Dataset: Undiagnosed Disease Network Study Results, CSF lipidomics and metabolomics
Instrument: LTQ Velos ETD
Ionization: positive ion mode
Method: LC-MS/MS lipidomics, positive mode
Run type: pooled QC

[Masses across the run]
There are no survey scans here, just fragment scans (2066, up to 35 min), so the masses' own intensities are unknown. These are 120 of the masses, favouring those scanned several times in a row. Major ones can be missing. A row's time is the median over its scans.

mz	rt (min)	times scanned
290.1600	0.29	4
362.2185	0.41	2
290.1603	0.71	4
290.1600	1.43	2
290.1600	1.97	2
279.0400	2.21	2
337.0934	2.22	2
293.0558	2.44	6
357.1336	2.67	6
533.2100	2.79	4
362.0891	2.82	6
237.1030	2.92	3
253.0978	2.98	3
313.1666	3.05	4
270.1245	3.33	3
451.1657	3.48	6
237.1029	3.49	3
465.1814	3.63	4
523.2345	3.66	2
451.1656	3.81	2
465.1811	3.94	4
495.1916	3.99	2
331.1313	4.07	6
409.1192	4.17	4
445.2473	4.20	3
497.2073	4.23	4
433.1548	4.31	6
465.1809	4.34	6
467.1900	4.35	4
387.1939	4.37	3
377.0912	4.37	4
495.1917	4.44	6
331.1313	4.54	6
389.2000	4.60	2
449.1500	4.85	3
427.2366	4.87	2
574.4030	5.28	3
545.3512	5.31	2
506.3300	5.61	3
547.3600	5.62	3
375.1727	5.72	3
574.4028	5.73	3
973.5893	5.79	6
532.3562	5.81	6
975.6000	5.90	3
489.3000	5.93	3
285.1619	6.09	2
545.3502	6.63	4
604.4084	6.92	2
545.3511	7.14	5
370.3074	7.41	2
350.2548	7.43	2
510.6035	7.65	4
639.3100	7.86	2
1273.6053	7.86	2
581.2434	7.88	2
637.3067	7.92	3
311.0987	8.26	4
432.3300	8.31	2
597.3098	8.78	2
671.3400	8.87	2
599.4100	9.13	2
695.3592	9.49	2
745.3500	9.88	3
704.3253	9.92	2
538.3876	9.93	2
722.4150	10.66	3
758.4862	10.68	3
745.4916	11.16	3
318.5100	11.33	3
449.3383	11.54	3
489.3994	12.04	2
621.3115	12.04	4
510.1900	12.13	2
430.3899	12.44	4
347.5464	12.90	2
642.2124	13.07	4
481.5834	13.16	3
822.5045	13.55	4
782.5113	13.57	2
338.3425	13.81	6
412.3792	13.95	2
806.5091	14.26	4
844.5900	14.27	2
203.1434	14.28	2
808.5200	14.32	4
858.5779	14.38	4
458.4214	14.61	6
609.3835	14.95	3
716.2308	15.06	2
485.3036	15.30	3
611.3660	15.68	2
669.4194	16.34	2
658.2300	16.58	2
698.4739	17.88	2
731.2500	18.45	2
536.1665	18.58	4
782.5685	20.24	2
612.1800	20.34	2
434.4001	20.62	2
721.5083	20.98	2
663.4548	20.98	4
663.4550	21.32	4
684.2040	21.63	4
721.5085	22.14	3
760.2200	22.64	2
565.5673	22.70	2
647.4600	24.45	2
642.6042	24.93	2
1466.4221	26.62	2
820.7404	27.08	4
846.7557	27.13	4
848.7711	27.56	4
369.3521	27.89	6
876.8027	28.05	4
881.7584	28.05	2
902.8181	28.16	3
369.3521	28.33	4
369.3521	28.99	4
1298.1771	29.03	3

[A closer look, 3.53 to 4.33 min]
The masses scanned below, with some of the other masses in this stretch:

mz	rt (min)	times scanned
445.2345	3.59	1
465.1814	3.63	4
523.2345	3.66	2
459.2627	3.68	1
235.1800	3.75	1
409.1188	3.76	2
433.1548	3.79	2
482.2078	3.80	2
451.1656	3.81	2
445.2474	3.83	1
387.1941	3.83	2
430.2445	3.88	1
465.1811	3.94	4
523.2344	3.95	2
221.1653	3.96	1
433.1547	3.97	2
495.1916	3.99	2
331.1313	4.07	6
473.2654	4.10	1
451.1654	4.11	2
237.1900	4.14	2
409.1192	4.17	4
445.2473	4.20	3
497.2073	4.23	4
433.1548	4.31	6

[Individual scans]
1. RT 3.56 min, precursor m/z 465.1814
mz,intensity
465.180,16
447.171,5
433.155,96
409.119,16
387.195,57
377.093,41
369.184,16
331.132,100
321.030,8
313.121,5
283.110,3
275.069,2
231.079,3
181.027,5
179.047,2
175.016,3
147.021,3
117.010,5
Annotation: Formula candidates: C20H35O8P2+ 0.56. If right, neutral C20H34O8P2, [M+H]+. Under C20H35O8P2+: assigned product ions: 433.155 C19H31O7P2+, 409.119 C16H27O8P2+, 377.093 C15H23O7P2+, 369.184 C19H30O5P+, 321.030 C11H15O7P2+, 181.027 C5H10O5P+. Neutral losses: CH4O to 433.155, C4H8 to 409.119.

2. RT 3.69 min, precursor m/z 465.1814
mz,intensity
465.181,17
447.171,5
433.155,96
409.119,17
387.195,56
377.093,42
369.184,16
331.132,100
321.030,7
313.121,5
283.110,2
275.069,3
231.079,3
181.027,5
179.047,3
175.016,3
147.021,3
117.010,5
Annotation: Formula candidates: C20H35O8P2+ 0.58. If right, neutral C20H34O8P2, [M+H]+. Under C20H35O8P2+: fragment formulas: 433.155 C19H31O7P2+, 409.119 C16H27O8P2+, 377.093 C15H23O7P2+. Neutral losses: CH4O to 433.155, C4H8 to 409.119.

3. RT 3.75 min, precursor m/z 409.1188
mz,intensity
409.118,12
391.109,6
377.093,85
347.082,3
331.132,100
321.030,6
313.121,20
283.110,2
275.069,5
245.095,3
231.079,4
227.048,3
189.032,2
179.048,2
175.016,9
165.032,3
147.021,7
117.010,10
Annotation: Reads as metal adduct ion. Confidence 0.80.

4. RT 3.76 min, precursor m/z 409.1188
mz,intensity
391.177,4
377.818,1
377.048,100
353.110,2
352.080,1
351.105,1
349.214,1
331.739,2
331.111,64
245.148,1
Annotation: Reads as metal adduct ion. A better scan would help confirm this. Confidence 0.79.

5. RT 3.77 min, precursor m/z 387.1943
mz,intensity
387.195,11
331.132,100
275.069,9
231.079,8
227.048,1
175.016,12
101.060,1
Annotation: Formula candidates: C19H32O6P+ 0.19. Neutral losses: C4H8 to 331.132.

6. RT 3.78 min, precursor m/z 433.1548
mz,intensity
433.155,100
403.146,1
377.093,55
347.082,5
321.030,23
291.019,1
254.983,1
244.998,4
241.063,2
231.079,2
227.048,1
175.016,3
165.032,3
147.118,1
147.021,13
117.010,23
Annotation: Ion formula probably C19H31O7P2+. Confidence 0.54.
Possible structures for C19H30O7P2 [M+H]+ (probability): CC(C)(C)c1ccc(OP2(=O)OCC3(COP(=O)(O)C3)CO2)c(C(C)(C)C)c1 (in silico) (0.16) | something else (0.84)

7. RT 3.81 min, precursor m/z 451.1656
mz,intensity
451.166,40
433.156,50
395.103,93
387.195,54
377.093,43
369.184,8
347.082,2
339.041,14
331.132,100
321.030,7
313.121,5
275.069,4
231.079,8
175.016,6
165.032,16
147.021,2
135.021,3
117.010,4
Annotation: Formula candidates: C19H33O8P2+ 0.64; C24H29NaO5P+ 0.08. If right, neutral C19H32O8P2, [M+H]+. Under C19H33O8P2+: fragment formulas: 433.156 C19H31O7P2+, 395.103 C15H25O8P2+, 377.093 C15H23O7P2+, 339.041 C11H17O8P2+, 231.079 C10H16O4P+, 165.032 C5H10O4P+. Neutral losses: H2O to 433.156, C4H8 to 395.103.

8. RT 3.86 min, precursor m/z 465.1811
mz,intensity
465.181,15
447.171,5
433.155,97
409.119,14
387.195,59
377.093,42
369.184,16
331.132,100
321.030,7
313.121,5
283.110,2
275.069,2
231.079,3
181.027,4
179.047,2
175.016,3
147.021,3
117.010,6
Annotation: Formula candidates: C20H35O8P2+ 0.75. If right, neutral C20H34O8P2, [M+H]+. Neutral losses: CH4O to 433.155, C4H8 to 409.119.

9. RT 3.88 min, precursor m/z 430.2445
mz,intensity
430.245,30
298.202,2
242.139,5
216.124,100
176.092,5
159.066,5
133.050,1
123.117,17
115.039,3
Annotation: Assigned ions: 216.124 C10H18NO4+, 176.092 C7H14NO4+, 159.066 C7H11O4+, 123.117 C9H15+. Likely COC(=O)CCC(=O)OCCN1C(C)(C)CC(OC(=O)CCC(=O)OC)CC1(C)C (C21H35NO8, [M+H]+). Confidence 0.76. Class: Carboxylic acids and derivatives.
Possible structures for C21H35NO8 [M+H]+ (probability): COC(=O)CCC(=O)OCCN1C(C)(C)CC(OC(=O)CCC(=O)OC)CC1(C)C (0.76) | something else (0.24)

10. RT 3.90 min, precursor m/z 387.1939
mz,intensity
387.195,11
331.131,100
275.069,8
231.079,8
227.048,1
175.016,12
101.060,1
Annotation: Formula candidates: C19H32O6P+ 0.46. Neutral losses: C4H8 to 331.131.

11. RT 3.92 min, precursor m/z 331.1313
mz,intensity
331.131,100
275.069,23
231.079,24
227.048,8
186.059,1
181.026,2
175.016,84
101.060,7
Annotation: Fragment formulas: 275.069 C11H16O6P+, 231.079 C10H16O4P+, 227.048 C10H12O4P+, 175.016 C6H8O4P+. Ion formula probably C15H24O6P+. Confidence 0.50.
Possible structures for C15H23O6P [M+H]+ (probability): CCCCOP(=O)(OCC1(CO)COC1)Oc1ccccc1 (in silico) (0.15) | something else (0.85)

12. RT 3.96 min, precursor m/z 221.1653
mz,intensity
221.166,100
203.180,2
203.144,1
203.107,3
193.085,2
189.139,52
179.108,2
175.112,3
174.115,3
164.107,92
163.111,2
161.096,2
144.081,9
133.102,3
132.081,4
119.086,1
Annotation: Fragments: 189.139 C12H17N2+, 164.107 C10H14NO+, 144.081 C10H10N+, 132.081 C9H10N+. Likely formula C13H20N2O ([M+H]+, ion C13H21N2O+). Confidence 0.91.

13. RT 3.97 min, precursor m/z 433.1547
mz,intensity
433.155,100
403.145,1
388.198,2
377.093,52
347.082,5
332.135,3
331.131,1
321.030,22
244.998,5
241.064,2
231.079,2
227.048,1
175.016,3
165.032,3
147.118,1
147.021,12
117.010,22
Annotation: Peaks explained: 377.093 C15H23O7P2+, 321.030 C11H15O7P2+, 244.998 C5H11O7P2+, 147.021 C5H8O3P+. Ion formula probably C19H31O7P2+. Confidence 0.54.
Possible structures for C19H30O7P2 [M+H]+ (probability): CC(C)(C)c1ccc(OP2(=O)OCC3(COP(=O)(O)C3)CO2)c(C(C)(C)C)c1 (in silico) (0.16) | something else (0.84)

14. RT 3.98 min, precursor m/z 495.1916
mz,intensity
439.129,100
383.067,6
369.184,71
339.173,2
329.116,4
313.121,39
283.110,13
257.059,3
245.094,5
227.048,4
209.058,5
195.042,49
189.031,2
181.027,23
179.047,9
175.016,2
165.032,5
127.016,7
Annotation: Formula candidates: C21H37O9P2+ 0.85. If right, neutral C21H36O9P2, [M+H]+. Under C21H37O9P2+: peaks explained: 439.129 C17H29O9P2+, 369.184 C19H30O5P+, 313.121 C15H22O5P+, 195.042 C6H12O5P+. Neutral losses: C4H8 to 439.129.

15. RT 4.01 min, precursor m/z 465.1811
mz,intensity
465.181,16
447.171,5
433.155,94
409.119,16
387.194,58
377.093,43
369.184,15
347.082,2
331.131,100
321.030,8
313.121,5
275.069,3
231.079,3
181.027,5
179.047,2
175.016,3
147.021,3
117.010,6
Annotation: Formula candidates: C20H35O8P2+ 0.80. If right, neutral C20H34O8P2, [M+H]+. Under C20H35O8P2+: peaks explained: 433.155 C19H31O7P2+, 409.119 C16H27O8P2+, 377.093 C15H23O7P2+, 369.184 C19H30O5P+. Neutral losses: CH4O to 433.155, C4H8 to 409.119.

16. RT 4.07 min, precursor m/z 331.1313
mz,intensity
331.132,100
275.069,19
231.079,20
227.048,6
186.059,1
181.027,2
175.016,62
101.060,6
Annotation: Peaks explained: 275.069 C11H16O6P+, 231.079 C10H16O4P+, 227.048 C10H12O4P+, 175.016 C6H8O4P+, 101.060 C5H9O2+. Ion formula probably C15H24O6P+. Confidence 0.50.
Possible structures for C15H23O6P [M+H]+ (probability): CCCCOP(=O)(OCC1(CO)COC1)Oc1ccccc1 (in silico) (0.15) | something else (0.85)

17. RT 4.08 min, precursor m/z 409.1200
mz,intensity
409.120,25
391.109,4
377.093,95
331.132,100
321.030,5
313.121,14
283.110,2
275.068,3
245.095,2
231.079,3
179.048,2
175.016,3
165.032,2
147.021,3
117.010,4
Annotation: Reads as metal adduct ion. Confidence 0.80.

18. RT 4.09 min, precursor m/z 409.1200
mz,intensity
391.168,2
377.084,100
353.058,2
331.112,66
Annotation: Reads as metal adduct ion. A better scan would help confirm this. Confidence 0.77.

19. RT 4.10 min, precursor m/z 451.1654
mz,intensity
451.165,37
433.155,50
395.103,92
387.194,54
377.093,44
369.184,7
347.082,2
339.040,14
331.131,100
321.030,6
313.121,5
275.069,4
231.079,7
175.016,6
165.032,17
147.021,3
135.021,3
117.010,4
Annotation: Formula candidates: C19H33O8P2+ 0.79; C24H29NaO5P+ 0.10. If right, neutral C19H32O8P2, [M+H]+. Under C19H33O8P2+: assigned product ions: 433.155 C19H31O7P2+, 395.103 C15H25O8P2+, 377.093 C15H23O7P2+. Neutral losses: H2O to 433.155, C4H8 to 395.103.

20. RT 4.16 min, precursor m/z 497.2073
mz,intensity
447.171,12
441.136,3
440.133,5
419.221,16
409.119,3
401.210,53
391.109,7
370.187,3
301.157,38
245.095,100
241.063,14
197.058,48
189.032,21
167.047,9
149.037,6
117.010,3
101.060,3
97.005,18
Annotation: Fragment formulas: 401.210 C20H34O6P+, 301.157 C15H26O4P+, 245.095 C11H18O4P+, 197.058 C6H14O5P+, 189.032 C7H10O4P+, 97.005 CH6O3P+. Ion formula probably C21H39O9P2+. Confidence 0.51.

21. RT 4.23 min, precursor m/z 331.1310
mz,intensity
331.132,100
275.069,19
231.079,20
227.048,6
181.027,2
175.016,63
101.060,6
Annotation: Ion formula probably C15H24O6P+. Confidence 0.50.
Possible structures for C15H23O6P [M+H]+ (probability): CCCCOP(=O)(OCC1(CO)COC1)Oc1ccccc1 (in silico) (0.15) | something else (0.85)

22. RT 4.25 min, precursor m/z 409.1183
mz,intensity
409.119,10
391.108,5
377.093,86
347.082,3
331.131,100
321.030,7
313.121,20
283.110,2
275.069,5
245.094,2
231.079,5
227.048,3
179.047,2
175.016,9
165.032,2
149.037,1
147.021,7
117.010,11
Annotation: Reads as metal adduct ion. Confidence 0.80.

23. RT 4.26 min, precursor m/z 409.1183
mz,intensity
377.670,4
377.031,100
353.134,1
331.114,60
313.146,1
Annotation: Reads as metal adduct ion. A better scan would help confirm this. Confidence 0.79.

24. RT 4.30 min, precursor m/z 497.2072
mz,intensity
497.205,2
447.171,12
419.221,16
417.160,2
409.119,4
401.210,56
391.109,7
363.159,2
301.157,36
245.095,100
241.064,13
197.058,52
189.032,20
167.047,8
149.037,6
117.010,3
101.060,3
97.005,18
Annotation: Fragment formulas: 401.210 C20H34O6P+, 301.157 C15H26O4P+, 245.095 C11H18O4P+, 197.058 C6H14O5P+, 189.032 C7H10O4P+, 97.005 CH6O3P+. Ion formula probably C21H39O9P2+. Confidence 0.51.

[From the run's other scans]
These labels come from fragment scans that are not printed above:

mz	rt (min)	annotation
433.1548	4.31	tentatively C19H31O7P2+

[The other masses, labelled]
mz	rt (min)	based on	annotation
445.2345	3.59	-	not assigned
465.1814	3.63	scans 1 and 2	not assigned
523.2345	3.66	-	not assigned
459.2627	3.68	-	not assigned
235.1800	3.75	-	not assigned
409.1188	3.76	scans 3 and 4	probably a metal adduct ion
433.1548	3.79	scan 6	tentatively C19H31O7P2+
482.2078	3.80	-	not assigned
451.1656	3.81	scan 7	not assigned
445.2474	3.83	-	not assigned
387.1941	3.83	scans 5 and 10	not assigned
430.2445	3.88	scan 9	likely COC(=O)CCC(=O)OCCN1C(C)(C)CC(OC(=O)CCC(=O)OC)CC1(C)C, C21H35NO8 [M+H]+, usually a lab contaminant
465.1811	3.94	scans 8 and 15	not assigned
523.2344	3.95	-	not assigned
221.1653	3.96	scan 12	probably C13H20N2O [M+H]+
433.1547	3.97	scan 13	tentatively C19H31O7P2+
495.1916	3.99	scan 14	not assigned
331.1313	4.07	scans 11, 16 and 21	tentatively C15H24O6P+
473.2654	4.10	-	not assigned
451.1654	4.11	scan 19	not assigned
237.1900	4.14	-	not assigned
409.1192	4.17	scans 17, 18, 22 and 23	probably a metal adduct ion
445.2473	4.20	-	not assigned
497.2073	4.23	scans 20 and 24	tentatively C21H39O9P2+